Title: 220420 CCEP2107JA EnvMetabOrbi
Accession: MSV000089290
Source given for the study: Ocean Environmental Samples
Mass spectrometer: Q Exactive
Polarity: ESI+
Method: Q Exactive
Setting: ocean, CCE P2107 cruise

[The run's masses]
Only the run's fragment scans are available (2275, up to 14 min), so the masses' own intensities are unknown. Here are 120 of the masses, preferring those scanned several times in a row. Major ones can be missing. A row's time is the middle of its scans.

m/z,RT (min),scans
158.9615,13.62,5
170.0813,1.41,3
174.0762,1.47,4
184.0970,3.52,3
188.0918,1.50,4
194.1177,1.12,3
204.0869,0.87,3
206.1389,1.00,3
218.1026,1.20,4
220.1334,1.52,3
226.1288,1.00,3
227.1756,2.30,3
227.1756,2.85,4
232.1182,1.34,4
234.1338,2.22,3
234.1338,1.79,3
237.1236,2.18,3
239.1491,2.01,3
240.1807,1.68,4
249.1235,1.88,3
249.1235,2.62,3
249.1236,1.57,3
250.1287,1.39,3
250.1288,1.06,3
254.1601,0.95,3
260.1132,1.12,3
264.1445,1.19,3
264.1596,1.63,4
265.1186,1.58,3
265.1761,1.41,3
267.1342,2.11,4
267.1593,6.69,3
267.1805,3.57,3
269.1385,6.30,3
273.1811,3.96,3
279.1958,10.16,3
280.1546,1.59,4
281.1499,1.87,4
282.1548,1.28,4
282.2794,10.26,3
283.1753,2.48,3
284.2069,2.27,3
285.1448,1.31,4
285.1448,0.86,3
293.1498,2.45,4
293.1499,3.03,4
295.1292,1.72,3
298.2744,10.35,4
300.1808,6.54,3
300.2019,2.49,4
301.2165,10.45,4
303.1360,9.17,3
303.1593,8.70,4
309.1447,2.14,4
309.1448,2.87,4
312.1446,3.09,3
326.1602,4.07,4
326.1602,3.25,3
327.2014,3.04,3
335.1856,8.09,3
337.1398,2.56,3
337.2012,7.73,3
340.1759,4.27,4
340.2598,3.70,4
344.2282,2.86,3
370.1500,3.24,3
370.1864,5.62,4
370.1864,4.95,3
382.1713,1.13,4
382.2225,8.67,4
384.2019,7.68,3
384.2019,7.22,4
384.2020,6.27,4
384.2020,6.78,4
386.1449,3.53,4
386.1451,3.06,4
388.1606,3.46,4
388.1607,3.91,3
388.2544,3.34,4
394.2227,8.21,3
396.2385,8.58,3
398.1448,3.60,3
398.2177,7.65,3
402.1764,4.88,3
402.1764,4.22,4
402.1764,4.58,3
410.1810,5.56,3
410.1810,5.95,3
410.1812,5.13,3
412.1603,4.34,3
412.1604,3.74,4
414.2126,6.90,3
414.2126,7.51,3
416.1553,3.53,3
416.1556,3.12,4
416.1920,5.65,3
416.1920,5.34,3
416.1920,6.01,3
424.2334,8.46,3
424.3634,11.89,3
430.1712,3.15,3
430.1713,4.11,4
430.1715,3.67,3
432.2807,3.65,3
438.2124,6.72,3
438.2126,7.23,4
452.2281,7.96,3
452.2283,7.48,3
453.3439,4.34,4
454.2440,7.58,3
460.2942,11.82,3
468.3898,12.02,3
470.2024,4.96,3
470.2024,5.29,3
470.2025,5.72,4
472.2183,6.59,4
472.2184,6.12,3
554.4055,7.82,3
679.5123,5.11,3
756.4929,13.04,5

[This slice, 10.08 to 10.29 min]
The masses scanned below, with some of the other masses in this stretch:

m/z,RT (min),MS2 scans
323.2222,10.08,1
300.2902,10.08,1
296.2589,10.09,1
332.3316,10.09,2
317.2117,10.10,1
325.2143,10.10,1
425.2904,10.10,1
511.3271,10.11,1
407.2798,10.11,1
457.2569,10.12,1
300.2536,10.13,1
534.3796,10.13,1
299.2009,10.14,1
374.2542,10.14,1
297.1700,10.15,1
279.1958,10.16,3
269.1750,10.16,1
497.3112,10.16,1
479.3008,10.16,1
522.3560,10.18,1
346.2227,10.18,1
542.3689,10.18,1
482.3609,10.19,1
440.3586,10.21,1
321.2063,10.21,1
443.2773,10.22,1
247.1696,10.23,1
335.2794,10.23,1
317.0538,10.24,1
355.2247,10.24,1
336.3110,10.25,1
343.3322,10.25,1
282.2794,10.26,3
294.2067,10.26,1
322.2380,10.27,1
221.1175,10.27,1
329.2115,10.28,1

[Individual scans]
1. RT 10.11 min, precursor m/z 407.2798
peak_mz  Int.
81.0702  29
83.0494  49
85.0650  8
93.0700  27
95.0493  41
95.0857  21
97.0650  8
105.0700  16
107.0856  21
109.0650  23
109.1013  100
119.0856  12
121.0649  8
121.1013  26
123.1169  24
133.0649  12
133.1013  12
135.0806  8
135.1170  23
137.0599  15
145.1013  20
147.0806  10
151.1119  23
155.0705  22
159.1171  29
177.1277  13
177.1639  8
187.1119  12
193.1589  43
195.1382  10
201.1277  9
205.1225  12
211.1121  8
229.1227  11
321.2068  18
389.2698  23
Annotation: The ion is C24H39O5+.
Assigned peaks:
  81.0702 C6H9+
  83.0494 C5H7O+
  85.0650 C5H9O+
  93.0700 C7H9+
  95.0493 C6H7O+
  95.0857 C7H11+
  97.0650 C6H9O+
  105.0700 C8H9+
  107.0856 C8H11+
  109.0650 C7H9O+
  109.1013 C8H13+
  119.0856 C9H11+
  121.0649 C8H9O+
  121.1013 C9H13+
  123.1169 C9H15+
  133.0649 C9H9O+
  133.1013 C10H13+
  135.0806 C9H11O+
  135.1170 C10H15+
  137.0599 C8H9O2+
  145.1013 C11H13+
  147.0806 C10H11O+
  151.1119 C10H15O+
  155.0705 C8H11O3+
  159.1171 C12H15+
  177.1277 C12H17O+
  177.1639 C13H21+
  187.1119 C13H15O+
  193.1589 C13H21O+
  195.1382 C12H19O2+
  201.1277 C14H17O+
  205.1225 C13H17O2+
  211.1121 C15H15O+
  321.2068 C19H29O4+
  389.2698 C24H37O4+

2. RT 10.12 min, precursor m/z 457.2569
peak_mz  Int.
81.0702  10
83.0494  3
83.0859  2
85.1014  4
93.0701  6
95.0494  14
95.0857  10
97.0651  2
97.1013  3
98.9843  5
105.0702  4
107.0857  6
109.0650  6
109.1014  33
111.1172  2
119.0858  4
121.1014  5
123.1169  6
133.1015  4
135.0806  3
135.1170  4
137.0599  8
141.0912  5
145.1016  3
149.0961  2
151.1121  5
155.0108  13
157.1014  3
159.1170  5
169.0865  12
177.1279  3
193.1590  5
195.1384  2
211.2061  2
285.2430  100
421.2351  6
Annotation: Probably LPG 14:0, C20H41O9P, as [M+H]+.
Assigned peaks:
  81.0702 C6H9+
  93.0701 C7H9+
  95.0494 C6H7O+
  95.0857 C7H11+
  98.9843 H4O4P+
  107.0857 C8H11+
  109.0650 C7H9O+
  109.1014 C8H13+
  121.1014 C9H13+
  123.1169 C9H15+
  135.1170 C10H15+
  137.0599 C8H9O2+
  141.0912 C8H13O2+
  151.1121 C10H15O+
  155.0108 C3H8O5P+
  159.1170 C12H15+
  169.0865 C9H13O3+
  193.1590 C13H21O+
  285.2430 C17H33O3+
  421.2351 C20H38O7P+

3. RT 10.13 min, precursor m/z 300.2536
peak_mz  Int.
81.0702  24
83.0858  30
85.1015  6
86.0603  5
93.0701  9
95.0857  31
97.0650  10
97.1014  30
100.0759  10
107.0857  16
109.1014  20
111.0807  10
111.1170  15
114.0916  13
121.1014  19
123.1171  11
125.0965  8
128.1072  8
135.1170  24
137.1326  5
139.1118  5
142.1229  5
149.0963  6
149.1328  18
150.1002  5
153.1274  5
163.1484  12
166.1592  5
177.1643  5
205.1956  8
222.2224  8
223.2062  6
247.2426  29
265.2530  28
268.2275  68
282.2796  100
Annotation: The ion is C17H34NO3+.
Assigned peaks:
  81.0702 C6H9+
  83.0858 C6H11+
  85.1015 C6H13+
  86.0603 C4H8NO+
  93.0701 C7H9+
  95.0857 C7H11+
  97.0650 C6H9O+
  97.1014 C7H13+
  100.0759 C5H10NO+
  107.0857 C8H11+
  109.1014 C8H13+
  111.0807 C7H11O+
  111.1170 C8H15+
  114.0916 C6H12NO+
  121.1014 C9H13+
  123.1171 C9H15+
  125.0965 C8H13O+
  128.1072 C7H14NO+
  135.1170 C10H15+
  137.1326 C10H17+
  139.1118 C9H15O+
  142.1229 C8H16NO+
  149.0963 C10H13O+
  149.1328 C11H17+
  153.1274 C10H17O+
  163.1484 C12H19+
  166.1592 C11H20N+
  205.1956 C15H25+
  222.2224 C15H28N+
  223.2062 C15H27O+
  268.2275 C16H30NO2+

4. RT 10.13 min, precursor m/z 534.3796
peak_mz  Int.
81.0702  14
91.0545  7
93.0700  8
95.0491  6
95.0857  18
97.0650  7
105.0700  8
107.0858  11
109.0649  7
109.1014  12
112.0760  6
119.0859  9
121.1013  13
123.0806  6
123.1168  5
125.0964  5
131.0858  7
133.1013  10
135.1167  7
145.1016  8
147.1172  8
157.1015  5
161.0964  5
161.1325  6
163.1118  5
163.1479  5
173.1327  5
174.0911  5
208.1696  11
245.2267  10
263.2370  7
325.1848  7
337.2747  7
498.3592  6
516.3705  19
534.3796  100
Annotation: The ion is C31H52NO6+.
Assigned peaks:
  81.0702 C6H9+
  91.0545 C7H7+
  93.0700 C7H9+
  95.0491 C6H7O+
  95.0857 C7H11+
  97.0650 C6H9O+
  105.0700 C8H9+
  107.0858 C8H11+
  109.0649 C7H9O+
  109.1014 C8H13+
  112.0760 C6H10NO+
  119.0859 C9H11+
  121.1013 C9H13+
  123.0806 C8H11O+
  123.1168 C9H15+
  125.0964 C8H13O+
  131.0858 C10H11+
  133.1013 C10H13+
  135.1167 C10H15+
  145.1016 C11H13+
  147.1172 C11H15+
  157.1015 C12H13+
  161.0964 C11H13O+
  161.1325 C12H17+
  163.1118 C11H15O+
  163.1479 C12H19+
  173.1327 C13H17+
  174.0911 C11H12NO+
  208.1696 C13H22NO+
  245.2267 C18H29+
  263.2370 C18H31O+
  337.2747 C21H37O3+
  498.3592 C31H48NO4+
  516.3705 C31H50NO5+
  534.3796 C31H52NO6+ precursor

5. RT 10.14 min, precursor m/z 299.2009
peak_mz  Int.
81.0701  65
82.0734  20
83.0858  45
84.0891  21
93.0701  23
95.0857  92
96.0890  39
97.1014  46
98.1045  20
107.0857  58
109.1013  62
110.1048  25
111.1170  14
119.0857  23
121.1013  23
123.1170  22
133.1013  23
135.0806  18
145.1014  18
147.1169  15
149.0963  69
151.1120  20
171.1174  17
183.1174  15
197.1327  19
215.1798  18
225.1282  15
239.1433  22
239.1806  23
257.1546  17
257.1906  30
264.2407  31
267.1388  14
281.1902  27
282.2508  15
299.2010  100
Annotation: The ion is C20H27O2+.
Assigned peaks:
  81.0701 C6H9+
  83.0858 C6H11+
  93.0701 C7H9+
  95.0857 C7H11+
  97.1014 C7H13+
  107.0857 C8H11+
  109.1013 C8H13+
  111.1170 C8H15+
  119.0857 C9H11+
  121.1013 C9H13+
  123.1170 C9H15+
  133.1013 C10H13+
  135.0806 C9H11O+
  145.1014 C11H13+
  147.1169 C11H15+
  149.0963 C10H13O+
  151.1120 C10H15O+
  171.1174 C13H15+
  183.1174 C14H15+
  197.1327 C15H17+
  215.1798 C16H23+
  225.1282 C16H17O+
  239.1433 C17H19O+
  239.1806 C18H23+
  257.1546 C17H21O2+
  257.1906 C18H25O+
  281.1902 C20H25O+
  299.2010 C20H27O2+ precursor

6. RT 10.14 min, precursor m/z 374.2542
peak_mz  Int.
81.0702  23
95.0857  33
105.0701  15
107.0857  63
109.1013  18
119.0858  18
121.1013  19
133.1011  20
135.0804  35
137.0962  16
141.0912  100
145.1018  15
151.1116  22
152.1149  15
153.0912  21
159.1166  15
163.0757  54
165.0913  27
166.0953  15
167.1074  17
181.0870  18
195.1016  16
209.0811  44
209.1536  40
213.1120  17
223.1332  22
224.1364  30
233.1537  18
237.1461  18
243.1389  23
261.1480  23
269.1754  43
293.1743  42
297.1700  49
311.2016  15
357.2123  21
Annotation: Likely formula C19H32O6 ([M+NH4]+, ion C19H36NO6+).
Assigned peaks:
  81.0702 C6H9+
  95.0857 C7H11+
  105.0701 C8H9+
  107.0857 C8H11+
  109.1013 C8H13+
  119.0858 C9H11+
  121.1013 C9H13+
  133.1011 C10H13+
  135.0804 C9H11O+
  137.0962 C9H13O+
  141.0912 C8H13O2+
  145.1018 C11H13+
  151.1116 C10H15O+
  153.0912 C9H13O2+
  159.1166 C12H15+
  163.0757 C10H11O2+
  165.0913 C10H13O2+
  167.1074 C10H15O2+
  181.0870 C10H13O3+
  195.1016 C11H15O3+
  209.1536 C13H21O2+
  213.1120 C11H17O4+
  243.1389 C16H19O2+
  261.1480 C16H21O3+
  269.1754 C15H25O4+
  293.1743 C17H25O4+
  297.1700 C16H25O5+

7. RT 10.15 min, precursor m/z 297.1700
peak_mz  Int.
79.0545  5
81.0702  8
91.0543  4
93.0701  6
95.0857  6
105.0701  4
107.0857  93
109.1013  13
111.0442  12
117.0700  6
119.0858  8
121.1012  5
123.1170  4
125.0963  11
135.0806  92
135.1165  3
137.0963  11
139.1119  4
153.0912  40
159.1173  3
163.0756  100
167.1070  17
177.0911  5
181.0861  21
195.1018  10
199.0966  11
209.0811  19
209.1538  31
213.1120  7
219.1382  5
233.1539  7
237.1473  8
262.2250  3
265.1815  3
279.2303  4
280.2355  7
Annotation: The ion is C16H25O5+.
Assigned peaks:
  79.0545 C6H7+
  81.0702 C6H9+
  91.0543 C7H7+
  93.0701 C7H9+
  95.0857 C7H11+
  107.0857 C8H11+
  109.1013 C8H13+
  111.0442 C6H7O2+
  117.0700 C9H9+
  119.0858 C9H11+
  121.1012 C9H13+
  123.1170 C9H15+
  125.0963 C8H13O+
  135.0806 C9H11O+
  137.0963 C9H13O+
  153.0912 C9H13O2+
  163.0756 C10H11O2+
  167.1070 C10H15O2+
  177.0911 C11H13O2+
  181.0861 C10H13O3+
  195.1018 C11H15O3+
  199.0966 C10H15O4+
  209.0811 C11H13O4+
  209.1538 C13H21O2+
  213.1120 C11H17O4+
  219.1382 C14H19O2+
  233.1539 C15H21O2+

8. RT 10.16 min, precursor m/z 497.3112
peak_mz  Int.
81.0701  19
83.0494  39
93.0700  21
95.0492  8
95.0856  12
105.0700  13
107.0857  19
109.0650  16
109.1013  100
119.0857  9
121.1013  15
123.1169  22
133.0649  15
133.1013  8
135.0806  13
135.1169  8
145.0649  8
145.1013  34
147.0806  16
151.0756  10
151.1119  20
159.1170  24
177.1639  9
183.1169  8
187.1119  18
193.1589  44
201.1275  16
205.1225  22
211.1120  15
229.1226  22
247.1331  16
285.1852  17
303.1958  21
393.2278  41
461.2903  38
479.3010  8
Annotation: The ion is C27H45O8+.
Assigned peaks:
  81.0701 C6H9+
  83.0494 C5H7O+
  93.0700 C7H9+
  95.0492 C6H7O+
  95.0856 C7H11+
  105.0700 C8H9+
  107.0857 C8H11+
  109.0650 C7H9O+
  109.1013 C8H13+
  119.0857 C9H11+
  121.1013 C9H13+
  123.1169 C9H15+
  133.0649 C9H9O+
  133.1013 C10H13+
  135.0806 C9H11O+
  135.1169 C10H15+
  145.0649 C10H9O+
  145.1013 C11H13+
  147.0806 C10H11O+
  151.0756 C9H11O2+
  151.1119 C10H15O+
  159.1170 C12H15+
  177.1639 C13H21+
  183.1169 C14H15+
  187.1119 C13H15O+
  193.1589 C13H21O+
  201.1275 C14H17O+
  205.1225 C13H17O2+
  211.1120 C15H15O+
  229.1226 C15H17O2+
  247.1331 C15H19O3+
  303.1958 C19H27O3+
  393.2278 C22H33O6+
  461.2903 C27H41O6+
  479.3010 C27H43O7+

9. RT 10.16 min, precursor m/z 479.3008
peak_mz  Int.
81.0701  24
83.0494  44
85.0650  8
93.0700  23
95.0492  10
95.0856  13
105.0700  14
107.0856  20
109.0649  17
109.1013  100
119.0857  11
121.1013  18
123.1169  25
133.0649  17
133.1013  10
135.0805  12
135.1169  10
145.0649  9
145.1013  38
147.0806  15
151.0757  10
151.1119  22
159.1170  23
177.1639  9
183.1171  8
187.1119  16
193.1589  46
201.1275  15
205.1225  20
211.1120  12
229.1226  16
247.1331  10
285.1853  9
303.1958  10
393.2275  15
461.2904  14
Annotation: The ion is C27H43O7+.
Assigned peaks:
  81.0701 C6H9+
  83.0494 C5H7O+
  85.0650 C5H9O+
  93.0700 C7H9+
  95.0492 C6H7O+
  95.0856 C7H11+
  105.0700 C8H9+
  107.0856 C8H11+
  109.0649 C7H9O+
  109.1013 C8H13+
  119.0857 C9H11+
  121.1013 C9H13+
  123.1169 C9H15+
  133.0649 C9H9O+
  133.1013 C10H13+
  135.0805 C9H11O+
  135.1169 C10H15+
  145.0649 C10H9O+
  145.1013 C11H13+
  147.0806 C10H11O+
  151.0757 C9H11O2+
  151.1119 C10H15O+
  159.1170 C12H15+
  177.1639 C13H21+
  183.1171 C14H15+
  187.1119 C13H15O+
  193.1589 C13H21O+
  201.1275 C14H17O+
  205.1225 C13H17O2+
  211.1120 C15H15O+
  229.1226 C15H17O2+
  247.1331 C15H19O3+
  285.1853 C19H25O2+
  303.1958 C19H27O3+
  393.2275 C22H33O6+
  461.2904 C27H41O6+

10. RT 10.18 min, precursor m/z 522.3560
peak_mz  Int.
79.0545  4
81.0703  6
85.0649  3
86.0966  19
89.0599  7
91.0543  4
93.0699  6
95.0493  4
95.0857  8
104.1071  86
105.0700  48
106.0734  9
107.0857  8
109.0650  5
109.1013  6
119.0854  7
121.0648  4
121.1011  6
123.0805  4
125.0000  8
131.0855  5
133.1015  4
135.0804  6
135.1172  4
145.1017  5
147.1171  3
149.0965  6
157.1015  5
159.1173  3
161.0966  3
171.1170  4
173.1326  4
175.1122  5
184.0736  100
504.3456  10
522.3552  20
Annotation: [M+H]+ of LPC 18:1, C26H52NO7P (rule-based lipid annotation).
Assigned peaks:
  79.0545 C6H7+
  81.0703 C6H9+
  86.0966 C5H12N+
  93.0699 C7H9+
  95.0493 C6H7O+
  95.0857 C7H11+
  104.1071 C5H14NO+
  105.0700 C8H9+
  107.0857 C8H11+
  109.0650 C7H9O+
  109.1013 C8H13+
  119.0854 C9H11+
  121.0648 C8H9O+
  121.1011 C9H13+
  125.0000 C2H6O4P+
  131.0855 C10H11+
  133.1015 C10H13+
  135.0804 C9H11O+
  145.1017 C11H13+
  149.0965 C10H13O+
  157.1015 C12H13+
  171.1170 C13H15+
  175.1122 C12H15O+
  184.0736 C5H15NO4P+
  504.3456 C26H51NO6P+
  522.3552 C26H53NO7P+ precursor

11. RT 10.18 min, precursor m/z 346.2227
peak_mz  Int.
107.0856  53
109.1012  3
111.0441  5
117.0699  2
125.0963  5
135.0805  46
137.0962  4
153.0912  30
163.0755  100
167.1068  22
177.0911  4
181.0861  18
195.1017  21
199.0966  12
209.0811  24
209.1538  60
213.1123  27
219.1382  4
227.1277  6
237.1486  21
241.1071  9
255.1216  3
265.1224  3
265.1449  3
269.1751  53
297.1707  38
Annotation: Likely formula C17H28O6 ([M+NH4]+, ion C17H32NO6+).
Assigned peaks:
  107.0856 C8H11+
  111.0441 C6H7O2+
  125.0963 C8H13O+
  135.0805 C9H11O+
  137.0962 C9H13O+
  153.0912 C9H13O2+
  163.0755 C10H11O2+
  167.1068 C10H15O2+
  177.0911 C11H13O2+
  181.0861 C10H13O3+
  199.0966 C10H15O4+
  209.1538 C13H21O2+
  213.1123 C11H17O4+
  227.1277 C12H19O4+
  237.1486 C14H21O3+
  269.1751 C15H25O4+
  297.1707 C16H25O5+

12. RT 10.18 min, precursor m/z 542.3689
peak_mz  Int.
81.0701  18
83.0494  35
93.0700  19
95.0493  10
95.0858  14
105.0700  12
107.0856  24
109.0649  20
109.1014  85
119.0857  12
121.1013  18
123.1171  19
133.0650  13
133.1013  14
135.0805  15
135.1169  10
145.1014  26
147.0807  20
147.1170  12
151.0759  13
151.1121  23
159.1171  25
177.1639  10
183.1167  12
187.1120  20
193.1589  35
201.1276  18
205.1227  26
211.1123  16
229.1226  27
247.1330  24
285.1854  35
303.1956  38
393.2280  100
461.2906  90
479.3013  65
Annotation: Likely formula C29H48O8 ([M+NH4]+, ion C29H52NO8+).
Assigned peaks:
  81.0701 C6H9+
  83.0494 C5H7O+
  93.0700 C7H9+
  95.0493 C6H7O+
  95.0858 C7H11+
  105.0700 C8H9+
  107.0856 C8H11+
  109.0649 C7H9O+
  109.1014 C8H13+
  119.0857 C9H11+
  121.1013 C9H13+
  123.1171 C9H15+
  133.0650 C9H9O+
  133.1013 C10H13+
  135.0805 C9H11O+
  135.1169 C10H15+
  145.1014 C11H13+
  147.0807 C10H11O+
  147.1170 C11H15+
  151.0759 C9H11O2+
  151.1121 C10H15O+
  159.1171 C12H15+
  177.1639 C13H21+
  183.1167 C14H15+
  187.1120 C13H15O+
  193.1589 C13H21O+
  201.1276 C14H17O+
  205.1227 C13H17O2+
  211.1123 C15H15O+
  229.1226 C15H17O2+
  247.1330 C15H19O3+
  285.1854 C19H25O2+
  461.2906 C27H41O6+
  479.3013 C27H43O7+

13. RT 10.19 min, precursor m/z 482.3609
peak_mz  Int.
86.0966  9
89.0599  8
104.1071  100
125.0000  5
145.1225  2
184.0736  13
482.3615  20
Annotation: Probably LPC O-16:0, C24H52NO6P, as [M+H]+.
Assigned peaks:
  86.0966 C5H12N+
  104.1071 C5H14NO+
  125.0000 C2H6O4P+
  184.0736 C5H15NO4P+
  482.3615 C24H53NO6P+ precursor

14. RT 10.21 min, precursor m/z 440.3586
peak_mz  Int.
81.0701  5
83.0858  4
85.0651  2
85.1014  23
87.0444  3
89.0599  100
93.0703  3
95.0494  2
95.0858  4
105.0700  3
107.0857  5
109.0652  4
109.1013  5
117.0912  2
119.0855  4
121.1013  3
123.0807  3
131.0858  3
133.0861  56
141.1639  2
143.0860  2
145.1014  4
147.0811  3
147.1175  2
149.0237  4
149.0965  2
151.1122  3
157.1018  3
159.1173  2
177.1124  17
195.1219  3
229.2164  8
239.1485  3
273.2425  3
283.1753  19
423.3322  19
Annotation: Likely formula C22H46O7 ([M+NH4]+, ion C22H50NO7+). Class: Organooxygen compounds.
Ranked candidates for C22H46O7 [M+NH4]+:
  CCCCCCCCCCOCCOCCOCCOCCOCCOCCO: 0.45
  CC(C)CCCCCCCOCCOCCOCCOCCOCCOCCO: 0.06
  not listed: 0.49
Assigned peaks:
  81.0701 C6H9+
  83.0858 C6H11+
  85.1014 C6H13+
  89.0599 C4H9O2+
  107.0857 C8H11+
  109.1013 C8H13+
  133.0861 C6H13O3+
  177.1124 C8H17O4+
  229.2164 C14H29O2+
  283.1753 C12H27O7+
  423.3322 C22H47O7+

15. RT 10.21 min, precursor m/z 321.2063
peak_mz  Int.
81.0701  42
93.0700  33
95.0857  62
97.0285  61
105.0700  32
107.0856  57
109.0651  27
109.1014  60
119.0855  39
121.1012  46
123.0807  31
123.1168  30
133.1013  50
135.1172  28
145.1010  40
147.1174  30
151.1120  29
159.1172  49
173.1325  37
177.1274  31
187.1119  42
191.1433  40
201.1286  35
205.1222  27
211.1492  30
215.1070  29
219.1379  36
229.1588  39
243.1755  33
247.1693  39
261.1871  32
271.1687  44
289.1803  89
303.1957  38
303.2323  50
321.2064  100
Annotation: The ion is C19H29O4+.
Assigned peaks:
  81.0701 C6H9+
  93.0700 C7H9+
  95.0857 C7H11+
  97.0285 C5H5O2+
  105.0700 C8H9+
  107.0856 C8H11+
  109.0651 C7H9O+
  109.1014 C8H13+
  119.0855 C9H11+
  121.1012 C9H13+
  123.0807 C8H11O+
  123.1168 C9H15+
  133.1013 C10H13+
  135.1172 C10H15+
  145.1010 C11H13+
  147.1174 C11H15+
  151.1120 C10H15O+
  159.1172 C12H15+
  173.1325 C13H17+
  177.1274 C12H17O+
  187.1119 C13H15O+
  191.1433 C13H19O+
  201.1286 C14H17O+
  205.1222 C13H17O2+
  211.1492 C16H19+
  219.1379 C14H19O2+
  229.1588 C16H21O+
  243.1755 C17H23O+
  247.1693 C16H23O2+
  271.1687 C18H23O2+
  289.1803 C18H25O3+
  303.1957 C19H27O3+
  321.2064 C19H29O4+ precursor

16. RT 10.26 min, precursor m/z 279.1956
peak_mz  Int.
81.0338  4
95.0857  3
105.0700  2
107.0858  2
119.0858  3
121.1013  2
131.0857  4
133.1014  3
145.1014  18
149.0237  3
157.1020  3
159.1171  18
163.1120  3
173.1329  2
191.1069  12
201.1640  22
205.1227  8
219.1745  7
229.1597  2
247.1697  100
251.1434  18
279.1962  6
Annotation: The ion is C17H27O3+.
Assigned peaks:
  81.0338 C5H5O+
  131.0857 C10H11+
  145.1014 C11H13+
  159.1171 C12H15+
  191.1069 C12H15O2+
  201.1640 C15H21+
  205.1227 C13H17O2+
  219.1745 C15H23O+
  247.1697 C16H23O2+
  279.1962 C17H27O3+ precursor

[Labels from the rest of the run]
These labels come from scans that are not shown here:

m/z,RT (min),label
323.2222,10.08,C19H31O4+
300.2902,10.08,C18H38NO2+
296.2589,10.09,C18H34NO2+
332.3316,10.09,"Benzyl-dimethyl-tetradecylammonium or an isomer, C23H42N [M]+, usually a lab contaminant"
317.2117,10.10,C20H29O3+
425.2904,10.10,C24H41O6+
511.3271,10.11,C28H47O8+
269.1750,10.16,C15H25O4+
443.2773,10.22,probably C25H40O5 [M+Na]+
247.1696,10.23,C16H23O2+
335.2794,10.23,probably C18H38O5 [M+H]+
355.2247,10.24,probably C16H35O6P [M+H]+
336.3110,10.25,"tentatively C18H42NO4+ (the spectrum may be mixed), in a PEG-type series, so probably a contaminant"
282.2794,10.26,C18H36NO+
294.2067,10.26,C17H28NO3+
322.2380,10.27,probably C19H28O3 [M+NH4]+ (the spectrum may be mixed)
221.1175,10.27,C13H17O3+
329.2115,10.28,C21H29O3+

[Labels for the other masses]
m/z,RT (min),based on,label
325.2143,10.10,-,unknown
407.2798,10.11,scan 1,C24H39O5+
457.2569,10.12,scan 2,"likely LPG 14:0, C20H41O9P [M+H]+"
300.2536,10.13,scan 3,C17H34NO3+
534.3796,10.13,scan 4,C31H52NO6+
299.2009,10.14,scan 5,C20H27O2+
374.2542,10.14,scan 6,probably C19H32O6 [M+NH4]+
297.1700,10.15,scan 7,C16H25O5+
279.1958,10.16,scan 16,C17H27O3+
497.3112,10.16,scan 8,C27H45O8+
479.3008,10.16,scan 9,C27H43O7+
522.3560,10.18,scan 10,"LPC 18:1, C26H52NO7P [M+H]+"
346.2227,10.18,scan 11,probably C17H28O6 [M+NH4]+
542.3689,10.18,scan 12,probably C29H48O8 [M+NH4]+
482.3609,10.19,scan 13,"likely LPC O-16:0, C24H52NO6P [M+H]+"
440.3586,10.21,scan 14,probably C22H46O7 [M+NH4]+
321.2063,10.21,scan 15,C19H29O4+
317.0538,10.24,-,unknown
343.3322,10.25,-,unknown